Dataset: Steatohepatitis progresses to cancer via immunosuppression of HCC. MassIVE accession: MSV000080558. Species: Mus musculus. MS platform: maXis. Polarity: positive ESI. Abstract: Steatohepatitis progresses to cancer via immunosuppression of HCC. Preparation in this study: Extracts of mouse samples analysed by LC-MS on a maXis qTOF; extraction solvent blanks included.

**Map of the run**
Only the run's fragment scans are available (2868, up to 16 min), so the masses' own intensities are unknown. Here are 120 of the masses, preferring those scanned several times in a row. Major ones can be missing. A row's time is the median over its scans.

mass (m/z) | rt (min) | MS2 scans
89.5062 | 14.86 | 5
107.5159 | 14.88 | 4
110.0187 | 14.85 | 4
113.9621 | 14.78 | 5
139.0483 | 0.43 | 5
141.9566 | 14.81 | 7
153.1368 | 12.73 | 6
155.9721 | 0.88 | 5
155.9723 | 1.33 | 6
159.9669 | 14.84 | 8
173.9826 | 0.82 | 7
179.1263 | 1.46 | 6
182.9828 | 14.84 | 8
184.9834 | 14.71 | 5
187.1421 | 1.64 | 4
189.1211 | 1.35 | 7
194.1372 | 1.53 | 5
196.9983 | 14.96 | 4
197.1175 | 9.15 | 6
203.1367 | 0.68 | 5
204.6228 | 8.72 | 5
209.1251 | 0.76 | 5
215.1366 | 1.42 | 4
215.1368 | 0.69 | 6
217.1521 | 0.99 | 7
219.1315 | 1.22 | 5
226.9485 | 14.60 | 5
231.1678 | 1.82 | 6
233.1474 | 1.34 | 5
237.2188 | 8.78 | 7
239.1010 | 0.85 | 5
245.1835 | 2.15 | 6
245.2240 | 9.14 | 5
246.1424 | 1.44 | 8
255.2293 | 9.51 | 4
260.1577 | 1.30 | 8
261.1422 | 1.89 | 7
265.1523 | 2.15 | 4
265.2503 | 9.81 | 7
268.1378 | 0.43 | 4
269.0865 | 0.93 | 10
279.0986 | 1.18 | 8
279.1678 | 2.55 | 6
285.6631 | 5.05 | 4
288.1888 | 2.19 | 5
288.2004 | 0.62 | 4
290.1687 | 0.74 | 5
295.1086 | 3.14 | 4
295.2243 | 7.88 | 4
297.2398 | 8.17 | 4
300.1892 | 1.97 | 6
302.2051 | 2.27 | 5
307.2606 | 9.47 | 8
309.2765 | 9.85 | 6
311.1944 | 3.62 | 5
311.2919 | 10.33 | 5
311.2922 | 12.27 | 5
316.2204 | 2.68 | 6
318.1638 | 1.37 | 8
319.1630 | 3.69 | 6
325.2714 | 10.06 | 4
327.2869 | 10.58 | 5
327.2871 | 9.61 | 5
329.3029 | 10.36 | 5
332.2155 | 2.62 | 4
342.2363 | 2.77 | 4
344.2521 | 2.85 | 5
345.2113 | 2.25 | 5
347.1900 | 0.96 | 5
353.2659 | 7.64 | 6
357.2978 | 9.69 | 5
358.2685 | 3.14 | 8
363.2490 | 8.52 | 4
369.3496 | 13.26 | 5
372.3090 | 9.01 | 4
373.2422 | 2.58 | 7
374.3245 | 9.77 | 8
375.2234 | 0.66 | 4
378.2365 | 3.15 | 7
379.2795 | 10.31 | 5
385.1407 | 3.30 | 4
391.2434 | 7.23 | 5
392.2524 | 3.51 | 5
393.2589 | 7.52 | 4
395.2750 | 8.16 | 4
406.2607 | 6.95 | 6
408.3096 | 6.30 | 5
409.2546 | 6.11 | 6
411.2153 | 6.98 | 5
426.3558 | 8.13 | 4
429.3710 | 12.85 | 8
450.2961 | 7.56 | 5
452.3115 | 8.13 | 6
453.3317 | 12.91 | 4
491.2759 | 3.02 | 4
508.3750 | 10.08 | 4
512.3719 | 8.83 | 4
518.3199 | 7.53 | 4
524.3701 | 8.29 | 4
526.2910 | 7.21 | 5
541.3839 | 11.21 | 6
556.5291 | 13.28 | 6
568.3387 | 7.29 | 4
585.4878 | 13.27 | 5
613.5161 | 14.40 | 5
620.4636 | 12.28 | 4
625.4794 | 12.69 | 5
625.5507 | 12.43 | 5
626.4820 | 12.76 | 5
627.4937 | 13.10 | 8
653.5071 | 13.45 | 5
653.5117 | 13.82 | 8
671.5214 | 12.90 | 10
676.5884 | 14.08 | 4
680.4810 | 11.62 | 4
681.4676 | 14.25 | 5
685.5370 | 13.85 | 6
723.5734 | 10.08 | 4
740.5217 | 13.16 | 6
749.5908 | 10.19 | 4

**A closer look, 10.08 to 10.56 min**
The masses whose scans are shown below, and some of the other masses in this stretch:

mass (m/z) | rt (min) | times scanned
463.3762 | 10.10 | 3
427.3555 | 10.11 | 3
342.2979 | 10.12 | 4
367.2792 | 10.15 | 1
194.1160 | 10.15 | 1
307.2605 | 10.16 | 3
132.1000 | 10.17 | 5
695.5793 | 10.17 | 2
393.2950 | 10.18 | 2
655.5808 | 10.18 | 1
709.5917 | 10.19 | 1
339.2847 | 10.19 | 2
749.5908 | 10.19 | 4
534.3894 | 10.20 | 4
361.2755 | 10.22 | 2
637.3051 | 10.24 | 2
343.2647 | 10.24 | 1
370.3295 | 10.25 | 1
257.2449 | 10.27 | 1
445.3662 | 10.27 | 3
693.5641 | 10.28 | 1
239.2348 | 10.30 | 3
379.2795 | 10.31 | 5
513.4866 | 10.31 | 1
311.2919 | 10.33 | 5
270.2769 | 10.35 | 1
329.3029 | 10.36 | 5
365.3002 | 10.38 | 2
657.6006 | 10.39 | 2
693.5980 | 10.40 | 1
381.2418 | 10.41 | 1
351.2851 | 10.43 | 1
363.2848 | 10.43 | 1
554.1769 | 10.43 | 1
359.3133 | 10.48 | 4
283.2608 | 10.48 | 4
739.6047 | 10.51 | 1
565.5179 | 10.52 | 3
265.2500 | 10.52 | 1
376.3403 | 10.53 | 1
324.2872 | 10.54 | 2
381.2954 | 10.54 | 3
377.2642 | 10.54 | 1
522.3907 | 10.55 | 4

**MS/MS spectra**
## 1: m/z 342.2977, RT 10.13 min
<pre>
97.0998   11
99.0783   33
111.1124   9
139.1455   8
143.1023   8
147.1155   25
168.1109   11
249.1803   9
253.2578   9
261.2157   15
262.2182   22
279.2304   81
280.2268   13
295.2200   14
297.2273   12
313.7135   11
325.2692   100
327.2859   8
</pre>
Composition C20H40NO3+; not identified further. (p = 0.95)

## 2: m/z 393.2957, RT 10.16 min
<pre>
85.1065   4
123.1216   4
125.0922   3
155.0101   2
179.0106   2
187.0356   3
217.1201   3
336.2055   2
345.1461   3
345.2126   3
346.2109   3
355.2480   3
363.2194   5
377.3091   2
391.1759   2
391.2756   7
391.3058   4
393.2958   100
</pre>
Ion formula probably C22H42NaO4+. Another ion of the same compound would help confirm this.

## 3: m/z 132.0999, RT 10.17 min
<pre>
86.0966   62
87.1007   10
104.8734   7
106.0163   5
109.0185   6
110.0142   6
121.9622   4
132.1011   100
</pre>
Tentatively Leucine, CC(C)CC(N)C(=O)O or a related isomer (C6H13NO2, [M+H]+). (p = 0.67) Class: Carboxylic acids and derivatives. This scan alone may not settle the call.

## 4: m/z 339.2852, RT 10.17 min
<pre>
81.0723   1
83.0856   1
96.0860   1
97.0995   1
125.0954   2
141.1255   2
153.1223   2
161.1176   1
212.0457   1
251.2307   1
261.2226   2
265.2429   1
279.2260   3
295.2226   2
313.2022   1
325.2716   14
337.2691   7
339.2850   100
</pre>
A weak lead: FA 18:2;O ester of propanol, C21H38O3, [M+H]+. This scan alone may not settle the call. (p = 0.53)

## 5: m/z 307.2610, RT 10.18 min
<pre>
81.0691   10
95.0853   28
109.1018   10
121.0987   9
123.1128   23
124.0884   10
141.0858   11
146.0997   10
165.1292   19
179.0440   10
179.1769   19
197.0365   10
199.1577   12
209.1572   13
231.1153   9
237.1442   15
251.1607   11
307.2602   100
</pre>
Ion formula probably C20H35O2+.

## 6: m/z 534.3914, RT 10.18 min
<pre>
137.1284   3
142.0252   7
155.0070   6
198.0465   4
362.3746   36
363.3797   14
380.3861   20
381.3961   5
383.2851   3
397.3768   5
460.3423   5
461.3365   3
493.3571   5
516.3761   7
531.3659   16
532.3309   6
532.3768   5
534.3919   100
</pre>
Mass differences fit H2O to 516.3761.

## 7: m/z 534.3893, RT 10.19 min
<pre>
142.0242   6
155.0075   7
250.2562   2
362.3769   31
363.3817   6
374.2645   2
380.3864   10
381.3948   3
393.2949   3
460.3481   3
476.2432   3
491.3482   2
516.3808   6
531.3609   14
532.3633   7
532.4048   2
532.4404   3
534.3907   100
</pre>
Formula only (level 4): C28H56NO6P, [M+H]+.

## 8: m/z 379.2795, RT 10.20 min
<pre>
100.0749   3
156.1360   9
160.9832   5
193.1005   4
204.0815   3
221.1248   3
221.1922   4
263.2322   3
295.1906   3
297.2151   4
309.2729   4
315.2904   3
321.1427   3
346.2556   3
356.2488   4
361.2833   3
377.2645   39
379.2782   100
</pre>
Composition C21H40NaO4+; not identified further. This scan alone may not settle the call.

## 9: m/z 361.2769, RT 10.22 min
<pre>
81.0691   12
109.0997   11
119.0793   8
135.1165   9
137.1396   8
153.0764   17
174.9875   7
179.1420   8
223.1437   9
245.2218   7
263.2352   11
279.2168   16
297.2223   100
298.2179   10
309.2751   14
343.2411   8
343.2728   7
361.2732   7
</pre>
Low-mass fragments fit 135.1165 C10H15+, 119.0793 C4H11N2O2+.

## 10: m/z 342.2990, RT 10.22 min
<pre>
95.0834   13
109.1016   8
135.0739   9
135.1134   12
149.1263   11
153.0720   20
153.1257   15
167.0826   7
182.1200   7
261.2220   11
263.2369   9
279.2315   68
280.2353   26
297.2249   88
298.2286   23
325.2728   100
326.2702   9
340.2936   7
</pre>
Mass differences fit NH3 to 325.2728. Ion formula probably C20H40NO3+. (p = 0.83)

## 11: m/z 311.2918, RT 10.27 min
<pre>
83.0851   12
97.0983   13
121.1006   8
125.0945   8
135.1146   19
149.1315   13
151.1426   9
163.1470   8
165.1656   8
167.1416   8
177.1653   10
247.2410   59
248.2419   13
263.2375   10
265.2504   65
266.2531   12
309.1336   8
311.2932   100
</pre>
C20H39O2+; most likely C20H38O2 as [M+H]+. No structure assigned. (p = 0.94) Class: Fatty Acyls.

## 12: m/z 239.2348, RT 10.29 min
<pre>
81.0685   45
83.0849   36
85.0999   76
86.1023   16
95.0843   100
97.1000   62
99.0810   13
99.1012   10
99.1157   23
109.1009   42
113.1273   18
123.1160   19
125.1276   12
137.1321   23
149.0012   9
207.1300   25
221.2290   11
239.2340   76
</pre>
Composition C16H31O+; not identified further. (p = 1.00) Class: Fatty Acyls. Possibly formed in the source.

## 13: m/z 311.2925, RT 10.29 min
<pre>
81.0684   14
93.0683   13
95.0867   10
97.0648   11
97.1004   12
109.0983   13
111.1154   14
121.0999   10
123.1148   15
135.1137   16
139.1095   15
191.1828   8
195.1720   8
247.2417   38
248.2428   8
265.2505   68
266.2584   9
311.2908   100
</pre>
C20H39O2+; most likely C20H38O2 as [M+H]+. No structure assigned. (p = 0.94) Class: Fatty Acyls.

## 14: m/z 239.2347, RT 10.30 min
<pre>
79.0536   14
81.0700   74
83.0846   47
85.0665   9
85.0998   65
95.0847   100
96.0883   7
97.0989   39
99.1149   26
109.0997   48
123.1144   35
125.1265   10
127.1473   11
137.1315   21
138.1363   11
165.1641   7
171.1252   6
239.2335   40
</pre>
Composition C16H31O+; not identified further. (p = 1.00) Class: Fatty Acyls. Possibly formed in the source.

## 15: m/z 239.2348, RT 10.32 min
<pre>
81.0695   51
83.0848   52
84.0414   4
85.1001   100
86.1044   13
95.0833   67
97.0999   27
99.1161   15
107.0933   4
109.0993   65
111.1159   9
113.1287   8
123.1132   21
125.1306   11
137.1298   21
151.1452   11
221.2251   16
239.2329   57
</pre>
Composition C16H31O+; not identified further. (p = 1.00) Class: Fatty Acyls. Possibly formed in the source.

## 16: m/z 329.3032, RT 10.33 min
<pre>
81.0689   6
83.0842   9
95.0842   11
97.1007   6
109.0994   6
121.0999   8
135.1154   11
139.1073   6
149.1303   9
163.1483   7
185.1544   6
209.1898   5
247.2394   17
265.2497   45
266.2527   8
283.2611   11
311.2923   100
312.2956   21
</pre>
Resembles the [M+H]+ spectrum of Methyl 12-hydroxyoctadecanoate (CCCCCCC(O)CCCCCCCCCCC(=O)OC, m/z 315.2894); the precursor differs by +CH2. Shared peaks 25, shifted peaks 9. Likely C20H40O3, observed as [M+H]+. Probably one more CH2 (methylated form or homolog); the site is not known. Treat the relationship as a lead only.

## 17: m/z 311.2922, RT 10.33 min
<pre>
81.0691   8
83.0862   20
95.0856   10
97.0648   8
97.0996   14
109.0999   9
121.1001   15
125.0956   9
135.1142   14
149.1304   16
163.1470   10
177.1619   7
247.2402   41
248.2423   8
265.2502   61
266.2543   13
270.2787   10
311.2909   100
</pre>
Appears at about the same time as scan 16, and together they fit one molecule, C20H40O3, as [M+H]+ there and [M+H-H2O]+ here. That would make the ion C20H39O2+.

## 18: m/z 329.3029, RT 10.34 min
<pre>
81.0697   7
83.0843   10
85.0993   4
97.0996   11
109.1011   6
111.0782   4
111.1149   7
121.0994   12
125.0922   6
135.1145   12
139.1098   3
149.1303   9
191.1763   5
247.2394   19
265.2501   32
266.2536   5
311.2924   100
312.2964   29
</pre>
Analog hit: Methyl 12-hydroxyoctadecanoate | CCCCCCC(O)CCCCCCCCCCC(=O)OC | [M+H]+ | delta +14.0157 | +CH2. 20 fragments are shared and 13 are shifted. That gives C20H40O3 ([M+H]+). Reads as one more CH2 (methylated form or homolog). The formula is firmer than the structure.

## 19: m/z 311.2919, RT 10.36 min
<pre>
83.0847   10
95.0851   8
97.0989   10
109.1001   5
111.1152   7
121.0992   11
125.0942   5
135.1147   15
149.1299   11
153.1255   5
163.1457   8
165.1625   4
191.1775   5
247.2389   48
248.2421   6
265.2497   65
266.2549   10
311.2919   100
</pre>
Appears at about the same time as scan 16, and the two masses fit one molecule, C20H40O3, as [M+H]+ there and [M+H-H2O]+ here. Going by this scan only: FA 18:1 ethyl ester, C20H38O2, [M+H]+ (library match). Class: fatty acid ester.

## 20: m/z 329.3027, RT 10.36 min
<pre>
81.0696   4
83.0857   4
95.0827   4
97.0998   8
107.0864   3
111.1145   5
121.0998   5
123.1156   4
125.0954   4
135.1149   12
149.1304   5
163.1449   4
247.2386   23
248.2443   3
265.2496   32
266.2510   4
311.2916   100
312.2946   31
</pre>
C20H41O3+; most likely C20H40O3 as [M+H]+. No structure assigned. (p = 1.00). Class: Fatty Acyls.
Ranked candidates for C20H40O3 [M+H]+: ethyl 12-hydroxyoctadecanoate, CCCCCCC(O)CCCCCCCCCCC(=O)OCC, p=0.09 | ethyl 10-hydroxyoctadecanoate, CCCCCCCCC(O)CCCCCCCCC(=O)OCC, p=0.07 | ethyl 9-hydroxyoctadecanoate, CCCCCCCCCC(O)CCCCCCCC(=O)OCC, p=0.06 | none of these, p=0.78

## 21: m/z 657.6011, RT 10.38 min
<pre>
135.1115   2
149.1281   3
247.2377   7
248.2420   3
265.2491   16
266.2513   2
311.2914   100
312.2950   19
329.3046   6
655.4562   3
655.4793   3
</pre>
Appears at about the same time as scan 16, and the two masses fit one molecule, C20H40O3, as [M+H]+ there and [2M+H]+ here. So this ion is probably C40H81O6+.

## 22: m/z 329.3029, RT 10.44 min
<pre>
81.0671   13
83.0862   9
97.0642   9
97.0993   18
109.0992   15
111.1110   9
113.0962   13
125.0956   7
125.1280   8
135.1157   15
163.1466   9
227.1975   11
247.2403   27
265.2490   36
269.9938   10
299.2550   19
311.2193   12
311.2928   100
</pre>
Composition C20H41O3+; not identified further. (p = 0.98) Class: Fatty Acyls.

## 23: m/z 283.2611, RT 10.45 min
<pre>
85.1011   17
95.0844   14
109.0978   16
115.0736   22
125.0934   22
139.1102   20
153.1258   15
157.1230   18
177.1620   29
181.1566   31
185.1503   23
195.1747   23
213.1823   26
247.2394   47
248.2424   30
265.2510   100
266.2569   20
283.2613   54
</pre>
Composition C18H35O2+; not identified further. (p = 1.00)

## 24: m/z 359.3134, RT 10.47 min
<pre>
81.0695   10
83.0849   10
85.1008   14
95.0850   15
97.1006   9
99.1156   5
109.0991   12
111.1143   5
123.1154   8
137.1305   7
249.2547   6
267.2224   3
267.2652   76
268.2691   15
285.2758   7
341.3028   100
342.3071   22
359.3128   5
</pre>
[M+H]+ of C21H42O4. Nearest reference: MG 18:0; the fit is partial. (monoacylglycerol)

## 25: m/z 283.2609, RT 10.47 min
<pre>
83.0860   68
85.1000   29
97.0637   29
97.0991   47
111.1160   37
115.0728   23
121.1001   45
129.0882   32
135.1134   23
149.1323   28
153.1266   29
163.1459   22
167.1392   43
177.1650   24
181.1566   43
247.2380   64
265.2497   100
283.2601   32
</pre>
Composition C18H35O2+; not identified further. (p = 1.00)

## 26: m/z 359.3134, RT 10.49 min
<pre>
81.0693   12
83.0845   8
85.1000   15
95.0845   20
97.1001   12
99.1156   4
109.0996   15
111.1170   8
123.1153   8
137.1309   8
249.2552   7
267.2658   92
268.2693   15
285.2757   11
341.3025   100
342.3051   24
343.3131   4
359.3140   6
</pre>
Tentative: MG 18:0 (C21H42O4, [M+H]+). Branching and the place of the chain on the backbone are not determined. Compound class: monoacylglycerol.

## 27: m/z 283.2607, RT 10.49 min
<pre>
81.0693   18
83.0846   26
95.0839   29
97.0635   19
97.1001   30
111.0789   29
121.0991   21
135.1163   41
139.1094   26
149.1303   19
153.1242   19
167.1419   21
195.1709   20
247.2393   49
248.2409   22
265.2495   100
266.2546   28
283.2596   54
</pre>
Composition C18H35O2+; not identified further. (p = 1.00)

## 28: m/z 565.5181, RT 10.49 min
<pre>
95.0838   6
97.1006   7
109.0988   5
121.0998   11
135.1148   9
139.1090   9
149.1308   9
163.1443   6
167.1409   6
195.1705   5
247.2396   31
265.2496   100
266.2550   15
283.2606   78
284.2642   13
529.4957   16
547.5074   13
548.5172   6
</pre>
Composition C36H69O4+; not identified further. (p = 1.00) Class: Fatty Acyls.

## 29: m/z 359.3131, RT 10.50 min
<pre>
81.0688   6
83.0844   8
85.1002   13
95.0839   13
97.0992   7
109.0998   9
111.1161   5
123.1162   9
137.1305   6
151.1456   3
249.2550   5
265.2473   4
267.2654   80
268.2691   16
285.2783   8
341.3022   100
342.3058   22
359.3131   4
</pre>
Composition C21H43O4+; not identified further. (p = 1.00) Class: Glycerolipids.

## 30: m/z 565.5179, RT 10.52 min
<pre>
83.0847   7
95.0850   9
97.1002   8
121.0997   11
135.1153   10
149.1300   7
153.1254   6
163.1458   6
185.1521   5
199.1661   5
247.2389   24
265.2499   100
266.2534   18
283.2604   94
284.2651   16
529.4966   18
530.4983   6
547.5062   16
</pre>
Composition C36H69O4+; not identified further. (p = 1.00) Class: Fatty Acyls.

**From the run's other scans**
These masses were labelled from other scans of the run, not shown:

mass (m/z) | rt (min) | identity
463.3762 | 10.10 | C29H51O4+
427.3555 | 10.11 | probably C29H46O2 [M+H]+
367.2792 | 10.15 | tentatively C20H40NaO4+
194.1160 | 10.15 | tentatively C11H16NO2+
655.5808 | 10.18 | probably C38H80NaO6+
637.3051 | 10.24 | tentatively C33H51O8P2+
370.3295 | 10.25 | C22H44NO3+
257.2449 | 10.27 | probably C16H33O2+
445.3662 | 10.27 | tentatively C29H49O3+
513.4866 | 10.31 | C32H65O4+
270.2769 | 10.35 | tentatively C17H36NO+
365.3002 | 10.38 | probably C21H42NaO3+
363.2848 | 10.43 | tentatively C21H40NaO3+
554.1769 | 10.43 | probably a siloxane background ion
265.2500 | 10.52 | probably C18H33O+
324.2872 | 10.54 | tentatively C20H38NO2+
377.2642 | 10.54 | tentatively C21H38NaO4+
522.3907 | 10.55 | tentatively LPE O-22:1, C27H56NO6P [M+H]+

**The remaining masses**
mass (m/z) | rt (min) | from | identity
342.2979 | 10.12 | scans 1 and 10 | C20H40NO3+
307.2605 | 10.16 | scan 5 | tentatively C20H35O2+
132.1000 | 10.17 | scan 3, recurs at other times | tentatively Leucine or an isomer, C6H13NO2 [M+H]+ (perhaps background, or a peak's tail)
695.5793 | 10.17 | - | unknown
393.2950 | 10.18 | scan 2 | tentatively C22H42NaO4+
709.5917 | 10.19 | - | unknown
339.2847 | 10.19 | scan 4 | tentatively FA 18:2;O ester of propanol, C21H38O3 [M+H]+
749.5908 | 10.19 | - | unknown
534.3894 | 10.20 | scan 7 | probably C28H56NO6P [M+H]+
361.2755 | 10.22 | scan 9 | unknown
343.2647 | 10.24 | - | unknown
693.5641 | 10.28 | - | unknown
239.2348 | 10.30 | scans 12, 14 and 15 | C16H31O+
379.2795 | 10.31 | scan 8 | probably C21H40NaO4+
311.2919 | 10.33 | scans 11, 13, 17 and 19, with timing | putatively FA 18:1 ethyl ester, C20H38O2 [M+H]+, though it may just be [M+H-H2O]+ of the molecule that gives 329.3029 (C20H40O3)
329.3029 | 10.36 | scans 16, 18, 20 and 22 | probably C20H40O3 [M+H]+
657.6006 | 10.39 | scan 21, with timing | probably [2M+H]+ of the molecule that gives 329.3029 (C20H40O3)
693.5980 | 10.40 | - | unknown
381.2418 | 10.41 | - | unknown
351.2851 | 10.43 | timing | probably [M+Na]+ of the molecule that gives 329.3029 (C20H40O3)
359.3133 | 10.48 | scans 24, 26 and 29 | tentatively MG 18:0 or an isomer, C21H42O4 [M+H]+
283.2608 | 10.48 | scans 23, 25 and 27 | C18H35O2+
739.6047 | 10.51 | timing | probably [2M+Na]+ of the molecule that gives 359.3133 (tentatively MG 18:0 or an isomer)
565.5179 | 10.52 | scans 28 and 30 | C36H69O4+
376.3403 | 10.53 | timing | probably [M+NH4]+ of the molecule that gives 359.3133 (tentatively MG 18:0 or an isomer)
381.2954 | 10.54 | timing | probably [M+Na]+ of the molecule that gives 359.3133 (tentatively MG 18:0 or an isomer)

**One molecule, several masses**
- At 10.36 min, 3 masses probably come from one molecule, C20H40O3: 329.3029 [M+H]+, 351.2851 [M+Na]+ and 657.6006 [2M+H]+.
- At 10.48 min, 4 masses probably come from one molecule, tentatively MG 18:0 or an isomer (C21H42O4): 359.3133 [M+H]+, 381.2954 [M+Na]+, 376.3403 [M+NH4]+ and 739.6047 [2M+Na]+.